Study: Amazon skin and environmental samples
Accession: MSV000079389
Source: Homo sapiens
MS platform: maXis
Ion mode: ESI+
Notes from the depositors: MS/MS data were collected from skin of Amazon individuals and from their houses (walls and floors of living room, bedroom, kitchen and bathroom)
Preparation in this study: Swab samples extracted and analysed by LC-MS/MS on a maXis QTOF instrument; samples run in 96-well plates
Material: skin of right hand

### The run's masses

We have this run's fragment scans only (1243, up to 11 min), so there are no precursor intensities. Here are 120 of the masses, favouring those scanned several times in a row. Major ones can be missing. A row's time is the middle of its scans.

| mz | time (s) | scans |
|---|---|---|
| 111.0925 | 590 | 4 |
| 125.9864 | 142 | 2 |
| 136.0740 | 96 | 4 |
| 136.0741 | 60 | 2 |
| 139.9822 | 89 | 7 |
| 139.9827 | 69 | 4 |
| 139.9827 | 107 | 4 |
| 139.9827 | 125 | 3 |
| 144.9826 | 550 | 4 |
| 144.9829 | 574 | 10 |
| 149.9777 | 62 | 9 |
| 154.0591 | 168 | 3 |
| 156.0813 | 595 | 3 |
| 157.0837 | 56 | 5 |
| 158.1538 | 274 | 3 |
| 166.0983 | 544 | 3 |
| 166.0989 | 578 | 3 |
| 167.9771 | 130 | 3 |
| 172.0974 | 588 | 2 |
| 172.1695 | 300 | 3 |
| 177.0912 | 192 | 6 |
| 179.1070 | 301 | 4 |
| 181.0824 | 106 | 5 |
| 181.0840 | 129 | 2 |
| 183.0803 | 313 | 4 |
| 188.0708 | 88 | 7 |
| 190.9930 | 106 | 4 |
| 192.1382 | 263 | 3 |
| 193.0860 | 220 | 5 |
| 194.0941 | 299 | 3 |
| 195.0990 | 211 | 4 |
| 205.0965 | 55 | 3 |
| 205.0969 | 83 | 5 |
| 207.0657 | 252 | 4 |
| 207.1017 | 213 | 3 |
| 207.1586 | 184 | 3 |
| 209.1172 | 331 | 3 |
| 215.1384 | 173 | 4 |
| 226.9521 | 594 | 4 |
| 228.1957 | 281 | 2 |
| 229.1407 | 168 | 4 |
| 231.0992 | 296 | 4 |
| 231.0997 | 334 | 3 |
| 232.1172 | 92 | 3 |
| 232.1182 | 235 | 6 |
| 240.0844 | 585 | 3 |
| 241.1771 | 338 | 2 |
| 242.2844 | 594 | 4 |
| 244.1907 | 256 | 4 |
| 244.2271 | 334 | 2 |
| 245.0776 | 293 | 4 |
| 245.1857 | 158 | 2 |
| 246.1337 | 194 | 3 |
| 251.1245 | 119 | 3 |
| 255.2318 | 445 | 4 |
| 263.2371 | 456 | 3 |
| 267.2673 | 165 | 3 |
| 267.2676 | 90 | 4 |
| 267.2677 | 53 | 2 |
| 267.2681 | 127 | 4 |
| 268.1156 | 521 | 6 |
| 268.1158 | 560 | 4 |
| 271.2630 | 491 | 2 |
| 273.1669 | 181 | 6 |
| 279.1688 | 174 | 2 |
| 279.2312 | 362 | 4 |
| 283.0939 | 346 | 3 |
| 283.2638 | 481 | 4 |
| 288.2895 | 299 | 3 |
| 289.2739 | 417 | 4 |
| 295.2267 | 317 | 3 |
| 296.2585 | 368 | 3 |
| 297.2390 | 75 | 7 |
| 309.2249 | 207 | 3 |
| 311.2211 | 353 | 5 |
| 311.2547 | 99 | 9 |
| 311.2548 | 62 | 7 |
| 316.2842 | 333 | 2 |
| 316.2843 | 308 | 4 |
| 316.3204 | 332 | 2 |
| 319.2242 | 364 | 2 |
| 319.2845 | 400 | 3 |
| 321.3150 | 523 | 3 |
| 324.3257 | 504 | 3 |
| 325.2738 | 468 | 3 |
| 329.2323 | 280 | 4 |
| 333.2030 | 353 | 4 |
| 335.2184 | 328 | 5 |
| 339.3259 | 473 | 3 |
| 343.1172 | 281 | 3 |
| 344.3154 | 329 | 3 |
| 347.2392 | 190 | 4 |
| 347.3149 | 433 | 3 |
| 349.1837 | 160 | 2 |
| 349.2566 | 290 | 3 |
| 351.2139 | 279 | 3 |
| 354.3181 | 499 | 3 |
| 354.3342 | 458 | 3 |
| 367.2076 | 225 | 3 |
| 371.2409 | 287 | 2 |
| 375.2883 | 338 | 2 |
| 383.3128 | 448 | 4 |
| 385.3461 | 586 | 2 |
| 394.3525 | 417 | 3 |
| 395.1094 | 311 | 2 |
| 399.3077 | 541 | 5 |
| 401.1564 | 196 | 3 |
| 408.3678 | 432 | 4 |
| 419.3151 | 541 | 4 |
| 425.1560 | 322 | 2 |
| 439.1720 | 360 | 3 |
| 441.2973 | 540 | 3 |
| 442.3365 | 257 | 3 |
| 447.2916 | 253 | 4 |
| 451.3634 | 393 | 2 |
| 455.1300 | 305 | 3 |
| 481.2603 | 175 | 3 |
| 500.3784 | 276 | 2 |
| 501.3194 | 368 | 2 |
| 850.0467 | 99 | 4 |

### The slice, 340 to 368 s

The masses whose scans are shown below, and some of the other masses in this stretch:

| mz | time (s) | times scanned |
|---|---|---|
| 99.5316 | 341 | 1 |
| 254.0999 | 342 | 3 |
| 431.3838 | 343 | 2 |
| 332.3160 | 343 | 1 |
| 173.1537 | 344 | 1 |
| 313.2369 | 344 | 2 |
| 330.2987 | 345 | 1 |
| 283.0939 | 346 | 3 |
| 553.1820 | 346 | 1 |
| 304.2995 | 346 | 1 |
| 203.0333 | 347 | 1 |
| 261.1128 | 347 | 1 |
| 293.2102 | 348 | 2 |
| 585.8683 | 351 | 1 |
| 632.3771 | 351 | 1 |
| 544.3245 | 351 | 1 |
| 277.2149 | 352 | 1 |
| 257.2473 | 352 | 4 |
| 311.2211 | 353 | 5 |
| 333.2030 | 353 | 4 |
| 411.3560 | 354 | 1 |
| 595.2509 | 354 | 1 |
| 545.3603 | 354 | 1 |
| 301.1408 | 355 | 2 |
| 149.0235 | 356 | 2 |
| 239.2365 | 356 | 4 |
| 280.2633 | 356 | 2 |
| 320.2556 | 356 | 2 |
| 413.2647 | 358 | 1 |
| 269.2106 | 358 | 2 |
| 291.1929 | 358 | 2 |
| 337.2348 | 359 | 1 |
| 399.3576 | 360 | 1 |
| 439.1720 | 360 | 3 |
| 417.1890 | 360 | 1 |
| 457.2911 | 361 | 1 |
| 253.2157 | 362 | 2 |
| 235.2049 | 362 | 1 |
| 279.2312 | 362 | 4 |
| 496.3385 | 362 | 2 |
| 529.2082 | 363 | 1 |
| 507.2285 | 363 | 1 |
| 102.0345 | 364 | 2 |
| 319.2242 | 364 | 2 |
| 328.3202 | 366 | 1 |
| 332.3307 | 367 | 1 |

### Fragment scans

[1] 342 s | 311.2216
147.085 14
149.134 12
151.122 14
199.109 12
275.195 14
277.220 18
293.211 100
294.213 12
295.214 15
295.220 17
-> Ion formula probably C18H31O4+.

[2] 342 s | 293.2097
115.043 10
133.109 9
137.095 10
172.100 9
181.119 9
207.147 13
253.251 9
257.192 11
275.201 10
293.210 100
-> Ion formula probably C18H29O3+. This scan alone may not settle the call.

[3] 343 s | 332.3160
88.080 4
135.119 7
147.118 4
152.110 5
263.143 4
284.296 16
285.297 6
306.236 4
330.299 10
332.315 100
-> Ion formula probably C19H42NO3+.

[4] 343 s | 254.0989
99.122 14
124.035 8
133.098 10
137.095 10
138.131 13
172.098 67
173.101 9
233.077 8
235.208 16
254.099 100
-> Low-mass fragments fit 172.098 C8H14NO3+.

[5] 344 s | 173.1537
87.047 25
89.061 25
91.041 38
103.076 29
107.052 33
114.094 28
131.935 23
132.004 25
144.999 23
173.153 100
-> Likely formula C10H20O2 ([M+H]+, ion C10H21O2+). Some main peaks are unassigned, so the spectrum may be mixed.

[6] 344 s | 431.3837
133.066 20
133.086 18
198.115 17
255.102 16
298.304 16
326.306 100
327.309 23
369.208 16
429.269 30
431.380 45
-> Low-mass fragments fit 133.086 C6H13O3+.

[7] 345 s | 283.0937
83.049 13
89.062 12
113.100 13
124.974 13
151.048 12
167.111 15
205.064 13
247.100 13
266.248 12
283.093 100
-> The ion is C15H16NaO4+. Another ion of the same compound would help confirm this.

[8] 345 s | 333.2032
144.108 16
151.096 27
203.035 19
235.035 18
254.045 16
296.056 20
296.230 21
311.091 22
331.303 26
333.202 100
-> Ion formula probably C18H30NaO4+. Another ion of the same compound would help confirm this. Some main peaks are unassigned, so the spectrum may be mixed.

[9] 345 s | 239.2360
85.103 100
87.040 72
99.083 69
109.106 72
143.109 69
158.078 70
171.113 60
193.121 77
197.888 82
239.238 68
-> Ion formula probably C16H31O+. This scan alone may not settle the call. Some main peaks are unassigned, so the spectrum may be mixed.

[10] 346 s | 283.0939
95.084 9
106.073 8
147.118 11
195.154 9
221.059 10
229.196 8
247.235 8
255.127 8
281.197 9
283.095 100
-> The ion is C15H16NaO4+. Another ion of the same compound would help confirm this.

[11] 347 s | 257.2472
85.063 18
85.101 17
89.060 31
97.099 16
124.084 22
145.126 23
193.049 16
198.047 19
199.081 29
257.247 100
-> Ion formula probably C16H33O2+. Some main peaks are unassigned, so the spectrum may be mixed.

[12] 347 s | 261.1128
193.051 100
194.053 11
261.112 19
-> The ion is C15H17O4+. (p = 0.98).
Peak formulas, by exact mass: 193.051: C10H9O4+ (loss of C5H8) | 261.112: precursor

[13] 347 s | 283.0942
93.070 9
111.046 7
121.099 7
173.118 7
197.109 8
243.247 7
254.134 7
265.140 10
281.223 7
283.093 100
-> The ion is C15H16NaO4+. Another ion of the same compound would help confirm this.

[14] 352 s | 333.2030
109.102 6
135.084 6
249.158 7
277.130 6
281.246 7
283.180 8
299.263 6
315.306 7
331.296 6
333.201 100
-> Ion formula probably C18H30NaO4+. Another ion of the same compound would help confirm this.

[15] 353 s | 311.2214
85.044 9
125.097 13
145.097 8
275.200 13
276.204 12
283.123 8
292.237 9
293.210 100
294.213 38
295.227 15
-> Likely formula C18H30O4 ([M+H]+, ion C18H31O4+). (p = 0.78).
Peak formulas, by exact mass: 125.097: C8H13O+ | 275.200: C18H27O2+ (loss of 2 H2O) | 293.210: C18H29O3+ (loss of H2O)

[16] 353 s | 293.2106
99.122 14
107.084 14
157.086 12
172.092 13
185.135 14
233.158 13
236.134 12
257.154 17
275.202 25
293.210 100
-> Ion formula probably C18H29O3+. Some main peaks are unassigned, so the spectrum may be mixed.

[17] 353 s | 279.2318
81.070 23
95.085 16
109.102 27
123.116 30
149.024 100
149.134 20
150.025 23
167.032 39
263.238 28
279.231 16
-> Ion formula probably C18H31O2+. Some main peaks are unassigned, so the spectrum may be mixed.

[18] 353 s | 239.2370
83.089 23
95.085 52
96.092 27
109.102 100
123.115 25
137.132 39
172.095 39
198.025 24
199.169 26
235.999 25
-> Likely formula C16H30O ([M+H]+, ion C16H31O+).

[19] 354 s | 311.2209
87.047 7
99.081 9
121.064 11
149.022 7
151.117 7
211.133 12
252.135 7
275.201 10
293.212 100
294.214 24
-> Likely formula C18H30O4 ([M+H]+, ion C18H31O4+). (p = 0.74).
Peak formulas, by exact mass: 99.081: C6H11O+ | 121.064: C8H9O+ | 211.133: C12H19O3+ | 275.201: C18H27O2+ (loss of 2 H2O) | 293.212: C18H29O3+ (loss of H2O)

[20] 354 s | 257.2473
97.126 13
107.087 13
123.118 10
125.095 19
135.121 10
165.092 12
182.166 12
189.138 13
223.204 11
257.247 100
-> Ion formula probably C16H33O2+.

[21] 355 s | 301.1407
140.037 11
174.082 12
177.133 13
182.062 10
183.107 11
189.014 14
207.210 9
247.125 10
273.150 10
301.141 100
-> Ion formula probably C16H22NaO4+.

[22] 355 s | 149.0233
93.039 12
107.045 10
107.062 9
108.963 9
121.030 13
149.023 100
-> Ion formula probably C8H5O3+.

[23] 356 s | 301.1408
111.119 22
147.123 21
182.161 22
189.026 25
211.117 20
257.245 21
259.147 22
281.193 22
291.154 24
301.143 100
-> The ion is C16H22NaO4+. Another ion of the same compound would help confirm this. Some main peaks are unassigned, so the spectrum may be mixed.

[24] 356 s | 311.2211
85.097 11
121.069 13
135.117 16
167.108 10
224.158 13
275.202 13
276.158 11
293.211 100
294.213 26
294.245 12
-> A weak lead: FA 18:3;O2, C18H30O4, [M+H]+. (p = 0.59).
Peak formulas, by exact mass: 135.117: C10H15+ | 275.202: C18H27O2+ (loss of 2 H2O) | 293.211: C18H29O3+ (loss of H2O)

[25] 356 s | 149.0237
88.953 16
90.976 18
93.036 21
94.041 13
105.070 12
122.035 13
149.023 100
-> Ion formula probably C8H5O3+.

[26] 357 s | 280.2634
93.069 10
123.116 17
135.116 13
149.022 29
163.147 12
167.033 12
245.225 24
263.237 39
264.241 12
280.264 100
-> A weak lead: FA 18:2 amide, C18H33NO, [M+H]+.

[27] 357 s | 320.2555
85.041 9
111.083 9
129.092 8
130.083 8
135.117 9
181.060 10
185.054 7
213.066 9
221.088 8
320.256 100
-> Low-mass fragments fit 129.092 C7H13O2+, 85.041 C3H5N2O+.

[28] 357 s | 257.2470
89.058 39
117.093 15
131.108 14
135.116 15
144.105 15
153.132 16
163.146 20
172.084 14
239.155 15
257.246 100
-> Ion formula probably C16H33O2+. Some main peaks are unassigned, so the spectrum may be mixed.

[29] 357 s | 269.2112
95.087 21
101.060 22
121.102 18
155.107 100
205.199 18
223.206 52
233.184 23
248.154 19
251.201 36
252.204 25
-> The ion is C16H29O3+.

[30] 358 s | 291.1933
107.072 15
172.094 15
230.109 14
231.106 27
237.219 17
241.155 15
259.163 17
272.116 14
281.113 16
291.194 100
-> Ion formula probably C16H28NaO3+. Another ion of the same compound would help confirm this. Some main peaks are unassigned, so the spectrum may be mixed.

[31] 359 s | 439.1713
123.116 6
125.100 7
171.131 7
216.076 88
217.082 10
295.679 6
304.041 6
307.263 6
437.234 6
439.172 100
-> Ion formula probably C23H28NaO7+. This scan alone may not settle the call. (p = 0.85).
Peak formulas, by exact mass: 123.116: C9H15+ | 216.076: C11H13NaO3+• | 439.172: precursor
Candidates for C23H28O7 [M+Na]+, with the chance of each: 0.12 C=CCc1cc(OC)c(OC(C)C(=O)c2cc(OC)c(OC)c(OC)c2)c(OC)c1 | 0.08 C=CCc1cc(OC)c(OC(C)C(O)c2ccc(OC(C)=O)c(OC)c2)c(OC)c1 (in silico) | 0.06 CC=Cc1cc(OC)c(OC(C)C(=O)c2cc(OC)c(OC)c(OC)c2)c(OC)c1 | 0.05 C=CCc1cc(OC)c(OC(C)C(=O)c2ccc(OCOC)c(OC)c2)c(OC)c1 | 0.69 none of these

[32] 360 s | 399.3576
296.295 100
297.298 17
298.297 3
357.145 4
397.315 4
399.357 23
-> [M+H]+ of C23H46N2O3; probably pendecamaine, CCCCCCCCCCCCCCCC(=O)NCCC[N+](C)(C)CC(=O)[O-] or a near isomer. (p = 0.78).
Peak formulas, by exact mass: 296.295: C19H38NO+ | 399.357: precursor

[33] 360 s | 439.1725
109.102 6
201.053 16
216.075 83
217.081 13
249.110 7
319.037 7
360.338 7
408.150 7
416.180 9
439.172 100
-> Ion formula probably C23H28NaO7+. (p = 0.88).
Peak formulas, by exact mass: 109.102: C8H13+ | 216.075: C11H13NaO3+• | 249.110: C12H18NaO4+ | 439.172: precursor
Candidates for C23H28O7 [M+Na]+, with the chance of each: 0.15 C=CCc1cc(OC)c(OC(C)C(=O)c2cc(OC)c(OC)c(OC)c2)c(OC)c1 | 0.10 C=CCc1cc(OC)c(OC(C)C(O)c2ccc(OC(C)=O)c(OC)c2)c(OC)c1 (in silico) | 0.07 CC=Cc1cc(OC)c(OC(C)C(=O)c2cc(OC)c(OC)c(OC)c2)c(OC)c1 | 0.06 C=CCc1cc(OC)c(OC(C)C(=O)c2ccc(OCOC)c(OC)c2)c(OC)c1 | 0.62 none of these

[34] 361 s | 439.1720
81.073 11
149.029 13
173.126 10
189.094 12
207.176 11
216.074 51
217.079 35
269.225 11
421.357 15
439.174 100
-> Ion formula probably C23H28NaO7+. This scan alone may not settle the call.

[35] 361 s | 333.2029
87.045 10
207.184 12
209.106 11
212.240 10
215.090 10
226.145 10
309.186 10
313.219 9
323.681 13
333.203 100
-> Elutes with scan 24, and together they fit one molecule, C18H30O4, as [M+H]+ there and [M+Na]+ here. That would make the ion C18H30NaO4+.

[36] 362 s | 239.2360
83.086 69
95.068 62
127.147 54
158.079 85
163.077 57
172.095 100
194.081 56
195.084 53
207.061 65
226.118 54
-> Ion formula probably C16H31O+. This scan alone may not settle the call. Some main peaks are unassigned, so the spectrum may be mixed.

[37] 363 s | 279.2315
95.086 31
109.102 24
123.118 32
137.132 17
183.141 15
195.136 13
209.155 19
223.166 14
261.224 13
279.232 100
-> The ion is C18H31O2+. This scan alone may not settle the call.

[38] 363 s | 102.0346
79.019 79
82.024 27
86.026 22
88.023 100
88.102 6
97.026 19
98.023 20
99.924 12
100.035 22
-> Not annotated.

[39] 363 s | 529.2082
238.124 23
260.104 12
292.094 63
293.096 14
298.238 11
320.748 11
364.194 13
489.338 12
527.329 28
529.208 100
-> [M+Na]+ of C32H30N2O4, probably Asperphenamate, O=C(NC(COC(=O)C(Cc1ccccc1)NC(=O)c1ccccc1)Cc1ccccc1)c1ccccc1.

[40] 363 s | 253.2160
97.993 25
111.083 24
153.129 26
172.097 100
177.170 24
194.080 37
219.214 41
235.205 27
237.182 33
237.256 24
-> Ion formula probably C16H29O2+. Some main peaks are unassigned, so the spectrum may be mixed.

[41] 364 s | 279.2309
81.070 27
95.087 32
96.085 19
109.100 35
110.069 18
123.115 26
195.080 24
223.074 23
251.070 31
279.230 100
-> Low-mass fragments fit 81.070 C6H9+.

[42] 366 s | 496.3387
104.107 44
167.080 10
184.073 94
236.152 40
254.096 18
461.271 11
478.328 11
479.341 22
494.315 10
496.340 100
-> LPC 16:0, C24H50NO7P, [M+H]+; lysophosphatidylcholine by its class-specific fragments. Branching and the place of the chain on the backbone are not determined.
Peak formulas, by exact mass: 104.107: C5H14NO+ | 184.073: C5H15NO4P+ | 478.328: C24H49NO6P+ (loss of H2O) | 496.340: precursor

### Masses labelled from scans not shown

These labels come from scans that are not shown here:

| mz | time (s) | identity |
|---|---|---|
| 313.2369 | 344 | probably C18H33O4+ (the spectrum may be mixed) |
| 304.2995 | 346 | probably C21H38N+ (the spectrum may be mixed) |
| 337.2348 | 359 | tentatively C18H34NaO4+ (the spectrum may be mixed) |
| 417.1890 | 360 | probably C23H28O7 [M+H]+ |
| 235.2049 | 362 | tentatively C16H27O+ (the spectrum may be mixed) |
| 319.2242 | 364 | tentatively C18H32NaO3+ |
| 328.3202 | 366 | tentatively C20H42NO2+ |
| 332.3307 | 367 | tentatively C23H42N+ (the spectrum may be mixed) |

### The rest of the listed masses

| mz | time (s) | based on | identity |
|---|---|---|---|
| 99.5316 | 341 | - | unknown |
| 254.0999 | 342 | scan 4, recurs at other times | unknown (perhaps background, or a peak's tail) |
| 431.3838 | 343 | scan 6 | unknown |
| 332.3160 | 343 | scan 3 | tentatively C19H42NO3+ |
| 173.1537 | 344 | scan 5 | probably C10H20O2 [M+H]+ (the spectrum may be mixed) |
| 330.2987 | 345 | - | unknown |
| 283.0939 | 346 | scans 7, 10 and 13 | probably C15H16NaO4+ |
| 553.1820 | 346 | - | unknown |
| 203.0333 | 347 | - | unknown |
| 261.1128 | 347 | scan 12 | C15H17O4+ |
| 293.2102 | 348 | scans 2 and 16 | tentatively C18H29O3+ |
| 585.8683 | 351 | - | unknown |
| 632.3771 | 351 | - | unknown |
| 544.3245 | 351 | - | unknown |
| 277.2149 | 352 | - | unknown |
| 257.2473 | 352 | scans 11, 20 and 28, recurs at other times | tentatively C16H33O2+ (the spectrum may be mixed) (perhaps background, or a peak's tail) |
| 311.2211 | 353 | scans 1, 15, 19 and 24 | tentatively FA 18:3;O2, C18H30O4 [M+H]+ |
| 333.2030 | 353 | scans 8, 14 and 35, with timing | probably [M+Na]+ of the molecule that gives 311.2211 (tentatively FA 18:3;O2) |
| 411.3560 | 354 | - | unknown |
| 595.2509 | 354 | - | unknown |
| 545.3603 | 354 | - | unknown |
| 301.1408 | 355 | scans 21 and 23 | tentatively C16H22NaO4+ |
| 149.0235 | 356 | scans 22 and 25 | tentatively C8H5O3+ |
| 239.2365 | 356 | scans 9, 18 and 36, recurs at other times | probably C16H30O [M+H]+ (perhaps background, or a peak's tail) |
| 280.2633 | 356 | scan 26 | tentatively FA 18:2 amide, C18H33NO [M+H]+ |
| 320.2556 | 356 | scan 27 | unknown |
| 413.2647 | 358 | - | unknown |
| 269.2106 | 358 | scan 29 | probably C16H29O3+ |
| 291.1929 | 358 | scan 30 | tentatively C16H28NaO3+ (the spectrum may be mixed) |
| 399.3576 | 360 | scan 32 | likely pendecamaine or an isomer, C23H46N2O3 [M+H]+, usually a lab contaminant |
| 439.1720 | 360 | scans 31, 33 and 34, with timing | probably [M+Na]+ of the molecule that gives 417.1890 (C23H28O7) |
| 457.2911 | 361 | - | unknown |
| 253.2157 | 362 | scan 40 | tentatively C16H29O2+ (the spectrum may be mixed) |
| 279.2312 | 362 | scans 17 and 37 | tentatively C18H31O2+ (the spectrum may be mixed) |
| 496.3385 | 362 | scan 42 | LPC 16:0, C24H50NO7P [M+H]+ |
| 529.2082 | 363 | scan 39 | likely Asperphenamate, C32H30N2O4 [M+Na]+ |
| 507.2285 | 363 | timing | probably [M+H]+ of the molecule that gives 529.2082 (likely Asperphenamate) |
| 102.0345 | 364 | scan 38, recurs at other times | unknown (perhaps background, or a peak's tail) |

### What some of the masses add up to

- At 353 s, 2 masses probably come from one molecule, tentatively FA 18:3;O2 (C18H30O4): 311.2211 [M+H]+ and 333.2030 [M+Na]+.
- At 360 s, 2 masses probably come from one molecule, C23H28O7: 417.1890 [M+H]+ and 439.1720 [M+Na]+.
- At 363 s, 2 masses probably come from one molecule, likely Asperphenamate (C32H30N2O4): 529.2082 [M+Na]+ and 507.2285 [M+H]+.